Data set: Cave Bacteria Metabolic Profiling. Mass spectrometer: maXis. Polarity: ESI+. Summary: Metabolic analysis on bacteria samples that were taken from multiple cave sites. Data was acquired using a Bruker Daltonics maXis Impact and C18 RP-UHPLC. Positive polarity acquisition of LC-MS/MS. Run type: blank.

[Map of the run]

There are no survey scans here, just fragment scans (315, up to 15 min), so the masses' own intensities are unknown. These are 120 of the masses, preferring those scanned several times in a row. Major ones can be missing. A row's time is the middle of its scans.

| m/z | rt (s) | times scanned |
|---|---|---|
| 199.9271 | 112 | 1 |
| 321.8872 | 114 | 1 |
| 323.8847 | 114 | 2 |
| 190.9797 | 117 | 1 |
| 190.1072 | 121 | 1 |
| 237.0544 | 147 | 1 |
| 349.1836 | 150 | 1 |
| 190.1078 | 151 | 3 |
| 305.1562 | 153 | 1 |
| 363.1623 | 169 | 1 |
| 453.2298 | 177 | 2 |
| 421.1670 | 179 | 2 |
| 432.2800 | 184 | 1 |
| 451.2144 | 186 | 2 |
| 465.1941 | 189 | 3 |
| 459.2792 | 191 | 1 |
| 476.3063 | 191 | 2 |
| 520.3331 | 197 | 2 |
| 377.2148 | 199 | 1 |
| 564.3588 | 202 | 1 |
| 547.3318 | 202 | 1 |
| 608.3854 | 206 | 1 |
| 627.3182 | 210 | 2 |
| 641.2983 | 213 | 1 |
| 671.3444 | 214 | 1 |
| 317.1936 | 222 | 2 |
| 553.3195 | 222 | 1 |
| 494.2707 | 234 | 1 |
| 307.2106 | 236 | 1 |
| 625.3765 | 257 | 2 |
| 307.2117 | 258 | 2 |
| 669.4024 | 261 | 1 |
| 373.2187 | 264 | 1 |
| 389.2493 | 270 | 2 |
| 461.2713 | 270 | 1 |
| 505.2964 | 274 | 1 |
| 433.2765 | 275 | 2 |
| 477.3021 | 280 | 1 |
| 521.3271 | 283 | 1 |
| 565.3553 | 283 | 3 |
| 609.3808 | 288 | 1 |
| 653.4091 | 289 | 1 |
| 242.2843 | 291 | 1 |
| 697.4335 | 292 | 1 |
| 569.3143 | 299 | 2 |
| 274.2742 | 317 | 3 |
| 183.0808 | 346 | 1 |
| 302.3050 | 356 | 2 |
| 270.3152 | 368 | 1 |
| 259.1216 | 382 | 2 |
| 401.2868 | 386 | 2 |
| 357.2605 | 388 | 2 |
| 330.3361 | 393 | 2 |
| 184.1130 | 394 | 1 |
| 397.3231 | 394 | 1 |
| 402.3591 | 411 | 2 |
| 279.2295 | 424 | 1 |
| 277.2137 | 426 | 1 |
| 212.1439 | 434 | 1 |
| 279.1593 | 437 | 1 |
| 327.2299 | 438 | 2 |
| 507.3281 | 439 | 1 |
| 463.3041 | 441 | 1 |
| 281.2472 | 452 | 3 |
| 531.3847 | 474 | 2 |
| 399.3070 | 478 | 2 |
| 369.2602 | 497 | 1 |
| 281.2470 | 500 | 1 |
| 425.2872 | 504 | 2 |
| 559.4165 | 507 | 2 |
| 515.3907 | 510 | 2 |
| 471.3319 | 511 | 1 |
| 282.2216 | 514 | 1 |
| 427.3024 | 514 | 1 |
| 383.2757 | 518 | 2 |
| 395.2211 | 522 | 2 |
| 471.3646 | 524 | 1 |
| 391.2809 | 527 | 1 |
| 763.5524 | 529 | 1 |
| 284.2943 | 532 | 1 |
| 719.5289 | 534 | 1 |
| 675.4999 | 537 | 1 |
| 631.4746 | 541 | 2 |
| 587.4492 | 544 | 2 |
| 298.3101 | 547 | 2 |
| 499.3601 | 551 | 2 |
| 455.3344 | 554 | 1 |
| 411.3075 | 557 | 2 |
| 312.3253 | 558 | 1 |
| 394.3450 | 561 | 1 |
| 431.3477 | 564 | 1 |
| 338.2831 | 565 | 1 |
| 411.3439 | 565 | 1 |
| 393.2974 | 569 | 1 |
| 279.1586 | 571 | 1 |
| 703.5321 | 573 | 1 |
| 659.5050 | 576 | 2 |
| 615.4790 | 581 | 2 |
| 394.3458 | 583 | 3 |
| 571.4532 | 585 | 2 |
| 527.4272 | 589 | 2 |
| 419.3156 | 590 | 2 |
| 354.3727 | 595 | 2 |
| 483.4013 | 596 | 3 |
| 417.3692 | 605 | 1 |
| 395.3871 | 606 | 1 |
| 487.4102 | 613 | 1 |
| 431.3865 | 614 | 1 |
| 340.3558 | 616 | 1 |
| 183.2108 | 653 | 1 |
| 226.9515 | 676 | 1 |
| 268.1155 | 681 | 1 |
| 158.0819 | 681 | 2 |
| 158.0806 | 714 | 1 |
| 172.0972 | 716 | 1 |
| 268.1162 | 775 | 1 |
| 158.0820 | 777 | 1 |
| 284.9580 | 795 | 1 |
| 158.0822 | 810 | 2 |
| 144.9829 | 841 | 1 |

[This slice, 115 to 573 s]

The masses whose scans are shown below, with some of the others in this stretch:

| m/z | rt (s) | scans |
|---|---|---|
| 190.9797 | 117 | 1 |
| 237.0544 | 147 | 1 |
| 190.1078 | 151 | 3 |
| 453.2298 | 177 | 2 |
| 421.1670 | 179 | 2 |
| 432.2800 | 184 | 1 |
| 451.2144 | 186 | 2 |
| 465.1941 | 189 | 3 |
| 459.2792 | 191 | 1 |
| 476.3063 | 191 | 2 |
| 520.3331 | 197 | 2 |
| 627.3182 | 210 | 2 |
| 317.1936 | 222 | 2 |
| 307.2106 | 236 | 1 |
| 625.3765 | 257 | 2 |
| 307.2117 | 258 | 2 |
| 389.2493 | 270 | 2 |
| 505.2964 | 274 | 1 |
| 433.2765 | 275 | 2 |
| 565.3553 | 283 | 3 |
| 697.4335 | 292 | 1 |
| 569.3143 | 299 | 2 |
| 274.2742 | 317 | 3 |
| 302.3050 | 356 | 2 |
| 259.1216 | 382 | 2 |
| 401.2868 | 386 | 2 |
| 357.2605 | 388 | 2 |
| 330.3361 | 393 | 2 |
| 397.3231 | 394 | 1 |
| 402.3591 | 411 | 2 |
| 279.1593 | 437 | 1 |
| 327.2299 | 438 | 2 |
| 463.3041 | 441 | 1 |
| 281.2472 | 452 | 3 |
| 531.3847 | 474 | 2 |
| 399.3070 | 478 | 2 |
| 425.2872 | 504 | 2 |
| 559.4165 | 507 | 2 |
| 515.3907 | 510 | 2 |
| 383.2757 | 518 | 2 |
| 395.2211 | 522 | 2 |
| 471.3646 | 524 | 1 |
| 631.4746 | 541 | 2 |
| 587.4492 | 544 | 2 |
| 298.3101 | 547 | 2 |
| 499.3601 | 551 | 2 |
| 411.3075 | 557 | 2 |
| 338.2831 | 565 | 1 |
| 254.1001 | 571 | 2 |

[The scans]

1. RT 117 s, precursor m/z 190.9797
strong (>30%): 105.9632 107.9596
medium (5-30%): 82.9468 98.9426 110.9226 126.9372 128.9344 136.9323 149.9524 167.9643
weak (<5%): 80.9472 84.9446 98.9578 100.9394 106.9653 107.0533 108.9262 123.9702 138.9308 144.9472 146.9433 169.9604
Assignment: Reads as inorganic or metal-containing ion.

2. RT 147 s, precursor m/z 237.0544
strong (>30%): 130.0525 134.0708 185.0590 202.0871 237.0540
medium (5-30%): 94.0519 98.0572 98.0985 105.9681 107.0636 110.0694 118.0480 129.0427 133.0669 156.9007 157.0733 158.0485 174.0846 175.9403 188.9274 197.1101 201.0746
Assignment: Fragments with one fitting formula: 118.0480 C4H8NO3+.

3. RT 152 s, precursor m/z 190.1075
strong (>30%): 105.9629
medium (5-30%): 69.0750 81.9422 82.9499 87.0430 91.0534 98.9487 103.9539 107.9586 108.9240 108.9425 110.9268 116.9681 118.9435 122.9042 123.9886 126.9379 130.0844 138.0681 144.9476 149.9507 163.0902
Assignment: Tentative composition C8H16NO4+. The call may need more than this one scan. Some main peaks are unassigned, so the spectrum may be mixed.

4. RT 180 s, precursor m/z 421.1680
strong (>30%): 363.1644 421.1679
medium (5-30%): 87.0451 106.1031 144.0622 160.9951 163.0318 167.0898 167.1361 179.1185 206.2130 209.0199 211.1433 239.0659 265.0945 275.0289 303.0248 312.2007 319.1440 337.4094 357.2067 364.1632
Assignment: Fragments with one fitting formula: 87.0451 C4H7O2+.

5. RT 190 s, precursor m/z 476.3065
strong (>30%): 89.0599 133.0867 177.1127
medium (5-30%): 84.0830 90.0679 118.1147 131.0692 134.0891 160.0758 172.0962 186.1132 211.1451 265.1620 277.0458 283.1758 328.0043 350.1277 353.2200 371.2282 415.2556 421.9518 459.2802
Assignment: [M+NH4]+ of C20H42O11, probably decaethylene glycol, OCCOCCOCCOCCOCCOCCOCCOCCOCCOCCO. Class: Organooxygen compounds.
Chance of each structure for C20H42O11 [M+NH4]+:
- decaethylene glycol, OCCOCCOCCOCCOCCOCCOCCOCCOCCOCCO, p=83%
- not listed, p=17%
Fragment ions:
- 89.0599: C4H9O2+ (*CCOCCO)
- 131.0692: C6H11O3+
- 133.0867: C6H13O3+ (*CCOCCOCCO)
- 160.0758: C10H10NO+
- 172.0962: C8H14NO3+
- 177.1127: C8H17O4+ (*CCOCCOCCOCCO)
- 186.1132: C9H16NO3+
- 283.1758: C12H27O7+ (*OCCOCCOCCOCCOCCOCCO)
- 371.2282: C16H35O9+ (*OCCOCCOCCOCCOCCOCCOCCOCCO)
- 415.2556: C18H39O10+ (*OCCOCCOCCOCCOCCOCCOCCOCCOCCO)
- 459.2802: C20H43O11+ (loss of NH3)

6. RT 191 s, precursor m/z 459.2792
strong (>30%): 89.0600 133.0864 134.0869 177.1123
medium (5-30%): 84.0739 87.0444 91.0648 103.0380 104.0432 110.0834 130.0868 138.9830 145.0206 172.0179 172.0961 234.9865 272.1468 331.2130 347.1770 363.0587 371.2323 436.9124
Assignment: Appears at about the same time as scan 5, and together they fit one molecule, C20H42O11, as [M+NH4]+ there and [M+H]+ here. [M+H]+ of C20H42O11, probably decaethylene glycol, OCCOCCOCCOCCOCCOCCOCCOCCOCCOCCO. Some main peaks are unassigned, so the spectrum may be mixed.

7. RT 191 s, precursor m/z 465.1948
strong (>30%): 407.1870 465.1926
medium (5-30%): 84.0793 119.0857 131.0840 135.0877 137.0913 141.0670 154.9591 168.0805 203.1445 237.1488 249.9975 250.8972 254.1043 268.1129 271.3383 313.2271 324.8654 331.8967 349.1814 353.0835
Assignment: Fragments with one fitting formula: 84.0793 C5H10N+.

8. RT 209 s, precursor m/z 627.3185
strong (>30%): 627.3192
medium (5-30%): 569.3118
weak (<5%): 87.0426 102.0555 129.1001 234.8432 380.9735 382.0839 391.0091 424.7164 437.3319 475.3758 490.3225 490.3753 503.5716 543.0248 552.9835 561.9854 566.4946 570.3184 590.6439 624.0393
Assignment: Fragments with one fitting formula: 102.0555 C4H8NO2+, 87.0426 C4H7O2+.

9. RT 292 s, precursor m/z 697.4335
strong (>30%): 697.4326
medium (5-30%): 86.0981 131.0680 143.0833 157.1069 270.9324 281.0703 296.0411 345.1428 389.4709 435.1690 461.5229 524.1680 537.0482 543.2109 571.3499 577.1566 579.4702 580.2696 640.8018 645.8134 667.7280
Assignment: Tentative composition C37H57N6O7+. A better scan would help confirm this.

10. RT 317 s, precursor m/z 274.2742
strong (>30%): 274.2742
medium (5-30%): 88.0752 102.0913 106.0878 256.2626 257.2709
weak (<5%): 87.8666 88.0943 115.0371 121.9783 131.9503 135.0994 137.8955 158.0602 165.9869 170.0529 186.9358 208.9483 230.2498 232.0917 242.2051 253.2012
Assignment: Tentative composition C16H36NO2+.

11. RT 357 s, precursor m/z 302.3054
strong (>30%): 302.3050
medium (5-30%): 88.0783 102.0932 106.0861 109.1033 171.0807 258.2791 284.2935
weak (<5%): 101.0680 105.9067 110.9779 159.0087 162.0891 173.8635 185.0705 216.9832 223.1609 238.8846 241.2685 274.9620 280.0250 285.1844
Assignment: The ion is C18H40NO2+.

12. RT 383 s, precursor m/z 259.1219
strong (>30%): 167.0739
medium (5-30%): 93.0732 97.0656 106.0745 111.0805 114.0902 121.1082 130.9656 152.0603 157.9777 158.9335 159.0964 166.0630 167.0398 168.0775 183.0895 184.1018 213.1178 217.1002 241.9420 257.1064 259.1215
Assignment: Candidate ion formulas, none certain: C10H19N4O2S+, score 0.88. If right, neutral C10H18N4O2S, [M+H]+. If C10H19N4O2S+: fragment formulas: 217.1002 C9H17N2O2S+, 213.1178 C9H17N4S+, 159.0964 C7H15N2S+, 111.0805 C7H11O+, 97.0656 C6H9O+.

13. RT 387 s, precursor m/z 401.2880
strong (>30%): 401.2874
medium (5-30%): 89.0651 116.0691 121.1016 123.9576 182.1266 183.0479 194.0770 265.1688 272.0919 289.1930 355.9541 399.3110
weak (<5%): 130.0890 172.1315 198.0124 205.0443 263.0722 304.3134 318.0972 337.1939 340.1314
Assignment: Tentative composition C22H41O6+. A better scan would help confirm this.

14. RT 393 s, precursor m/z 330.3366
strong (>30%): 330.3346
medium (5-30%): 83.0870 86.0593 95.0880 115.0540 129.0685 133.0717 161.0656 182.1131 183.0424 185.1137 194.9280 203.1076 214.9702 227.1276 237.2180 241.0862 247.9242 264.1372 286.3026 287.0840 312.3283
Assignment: Tentative composition C20H44NO2+.

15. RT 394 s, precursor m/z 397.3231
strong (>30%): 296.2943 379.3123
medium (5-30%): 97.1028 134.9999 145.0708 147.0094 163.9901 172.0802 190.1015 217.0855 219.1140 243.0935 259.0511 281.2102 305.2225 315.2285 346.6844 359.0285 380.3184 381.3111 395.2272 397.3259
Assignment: Precursor loses H2O to 379.3123. Fragments with one fitting formula: 97.1028 C7H13+.

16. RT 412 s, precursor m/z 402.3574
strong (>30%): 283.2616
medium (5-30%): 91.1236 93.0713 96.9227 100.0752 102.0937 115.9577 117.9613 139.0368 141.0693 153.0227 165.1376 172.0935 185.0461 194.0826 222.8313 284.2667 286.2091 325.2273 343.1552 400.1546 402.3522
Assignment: Candidate ion formulas, none certain: C23H48NO4+, score 0.27. Fragments with one fitting formula: 93.0713 C7H9+.

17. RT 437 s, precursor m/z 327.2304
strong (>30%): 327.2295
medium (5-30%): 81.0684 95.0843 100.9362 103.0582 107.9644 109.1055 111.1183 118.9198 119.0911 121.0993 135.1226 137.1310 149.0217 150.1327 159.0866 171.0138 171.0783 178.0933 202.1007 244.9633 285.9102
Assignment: Tentative composition C20H32NaO2+. This ion alone may not settle the call.

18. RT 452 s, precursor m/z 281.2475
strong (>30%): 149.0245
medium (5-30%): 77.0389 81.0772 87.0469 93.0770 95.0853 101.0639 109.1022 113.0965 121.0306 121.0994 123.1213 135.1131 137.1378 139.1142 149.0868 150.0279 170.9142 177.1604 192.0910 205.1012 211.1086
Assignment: Tentative composition C18H33O2+. A better scan would help confirm this. Some main peaks are unassigned, so the spectrum may be mixed.

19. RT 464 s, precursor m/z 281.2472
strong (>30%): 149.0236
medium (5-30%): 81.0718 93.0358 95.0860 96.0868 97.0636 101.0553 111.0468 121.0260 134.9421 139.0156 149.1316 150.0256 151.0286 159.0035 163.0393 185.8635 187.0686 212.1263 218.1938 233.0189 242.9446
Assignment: Tentative composition C18H33O2+. A better scan would help confirm this. Some main peaks are unassigned, so the spectrum may be mixed.

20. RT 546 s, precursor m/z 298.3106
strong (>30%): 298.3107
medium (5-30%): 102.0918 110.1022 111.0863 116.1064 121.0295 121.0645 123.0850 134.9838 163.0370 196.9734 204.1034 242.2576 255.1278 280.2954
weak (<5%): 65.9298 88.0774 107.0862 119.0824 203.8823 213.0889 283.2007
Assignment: Tentative composition C19H40NO+.

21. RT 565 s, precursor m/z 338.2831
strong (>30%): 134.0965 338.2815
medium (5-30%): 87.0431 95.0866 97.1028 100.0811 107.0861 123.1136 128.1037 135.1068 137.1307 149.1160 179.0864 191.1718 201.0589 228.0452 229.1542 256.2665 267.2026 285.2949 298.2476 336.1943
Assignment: Fragments with one fitting formula: 107.0861 C8H11+, 97.1028 C7H13+, 95.0866 C7H11+, 87.0431 C4H7O2+.

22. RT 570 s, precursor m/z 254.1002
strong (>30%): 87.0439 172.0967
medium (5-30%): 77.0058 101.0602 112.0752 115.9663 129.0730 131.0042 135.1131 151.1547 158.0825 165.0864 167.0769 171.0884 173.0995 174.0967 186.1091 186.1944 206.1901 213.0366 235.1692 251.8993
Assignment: Tentative composition C10H17NNaO5+.
Chance of each structure for C10H17NO5 [M+Na]+:
- 2-[acetyl(2-acetyloxyethyl)amino]ethyl acetate, CC(=O)OCCN(CCOC(C)=O)C(C)=O, p=38%
- not listed, p=62%
Fragment ions:
- 87.0439: C4H7O2+
- 101.0602: C5H9O2+
- 158.0825: C7H12NO3+ (loss of C3H5NaO2)
- 172.0967: C8H14NO3+ (loss of C2H3NaO2)

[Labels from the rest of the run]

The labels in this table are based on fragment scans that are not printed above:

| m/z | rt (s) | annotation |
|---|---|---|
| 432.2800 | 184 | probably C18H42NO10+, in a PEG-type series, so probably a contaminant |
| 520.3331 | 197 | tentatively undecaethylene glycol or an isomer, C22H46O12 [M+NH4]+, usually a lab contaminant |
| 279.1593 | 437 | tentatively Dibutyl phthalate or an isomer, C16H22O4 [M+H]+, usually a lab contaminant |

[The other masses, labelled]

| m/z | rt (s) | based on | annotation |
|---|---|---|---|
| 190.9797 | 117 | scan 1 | probably an inorganic or metal-containing ion |
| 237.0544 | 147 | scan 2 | unlabelled |
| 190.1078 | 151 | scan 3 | tentatively C8H16NO4+ (the spectrum may be mixed) |
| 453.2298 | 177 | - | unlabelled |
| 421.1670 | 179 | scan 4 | unlabelled |
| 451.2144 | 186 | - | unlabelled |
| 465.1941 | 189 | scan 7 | unlabelled |
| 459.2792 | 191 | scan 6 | likely decaethylene glycol, C20H42O11 [M+H]+ (the spectrum may be mixed), usually a lab contaminant |
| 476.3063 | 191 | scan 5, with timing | probably [M+NH4]+ of the molecule that gives 459.2792 (likely decaethylene glycol), usually a lab contaminant |
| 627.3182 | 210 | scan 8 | unlabelled |
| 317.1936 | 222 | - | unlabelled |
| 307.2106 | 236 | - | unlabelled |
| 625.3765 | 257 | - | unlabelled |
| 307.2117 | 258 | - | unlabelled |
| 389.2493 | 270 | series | probably an ethoxylated polymer, in a series 44.026 Da apart in neutral mass |
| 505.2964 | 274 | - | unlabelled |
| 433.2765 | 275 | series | probably an ethoxylated polymer, in a series 44.026 Da apart in neutral mass |
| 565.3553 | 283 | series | probably an ethoxylated polymer, in a series 44.026 Da apart in neutral mass |
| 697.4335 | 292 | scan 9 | tentatively C37H57N6O7+ |
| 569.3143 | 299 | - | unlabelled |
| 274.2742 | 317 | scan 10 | tentatively C16H36NO2+ |
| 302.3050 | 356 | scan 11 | probably C18H40NO2+ |
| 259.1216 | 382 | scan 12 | unlabelled |
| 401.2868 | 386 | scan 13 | tentatively C22H41O6+ |
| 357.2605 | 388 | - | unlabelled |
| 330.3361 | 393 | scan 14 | tentatively C20H44NO2+ |
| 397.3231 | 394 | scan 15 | unlabelled |
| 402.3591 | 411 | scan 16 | unlabelled |
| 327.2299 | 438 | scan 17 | tentatively C20H32NaO2+ |
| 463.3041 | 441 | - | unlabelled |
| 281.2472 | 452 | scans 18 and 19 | tentatively C18H33O2+ (the spectrum may be mixed) |
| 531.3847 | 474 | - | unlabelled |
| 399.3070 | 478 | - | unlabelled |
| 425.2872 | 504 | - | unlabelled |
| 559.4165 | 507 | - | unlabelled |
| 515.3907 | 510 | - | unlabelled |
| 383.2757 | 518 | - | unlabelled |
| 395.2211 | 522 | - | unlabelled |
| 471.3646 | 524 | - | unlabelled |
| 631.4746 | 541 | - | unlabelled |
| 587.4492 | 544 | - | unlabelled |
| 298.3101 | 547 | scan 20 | tentatively C19H40NO+ |
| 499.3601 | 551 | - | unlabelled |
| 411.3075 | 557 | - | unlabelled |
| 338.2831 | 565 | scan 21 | unlabelled |
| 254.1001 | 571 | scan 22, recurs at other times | tentatively C10H17NNaO5+ (perhaps background, or a peak's tail) |

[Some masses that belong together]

- At 191 s, 2 masses probably come from one molecule, likely decaethylene glycol (C20H42O11), usually a lab contaminant: 459.2792 [M+H]+ and 476.3063 [M+NH4]+.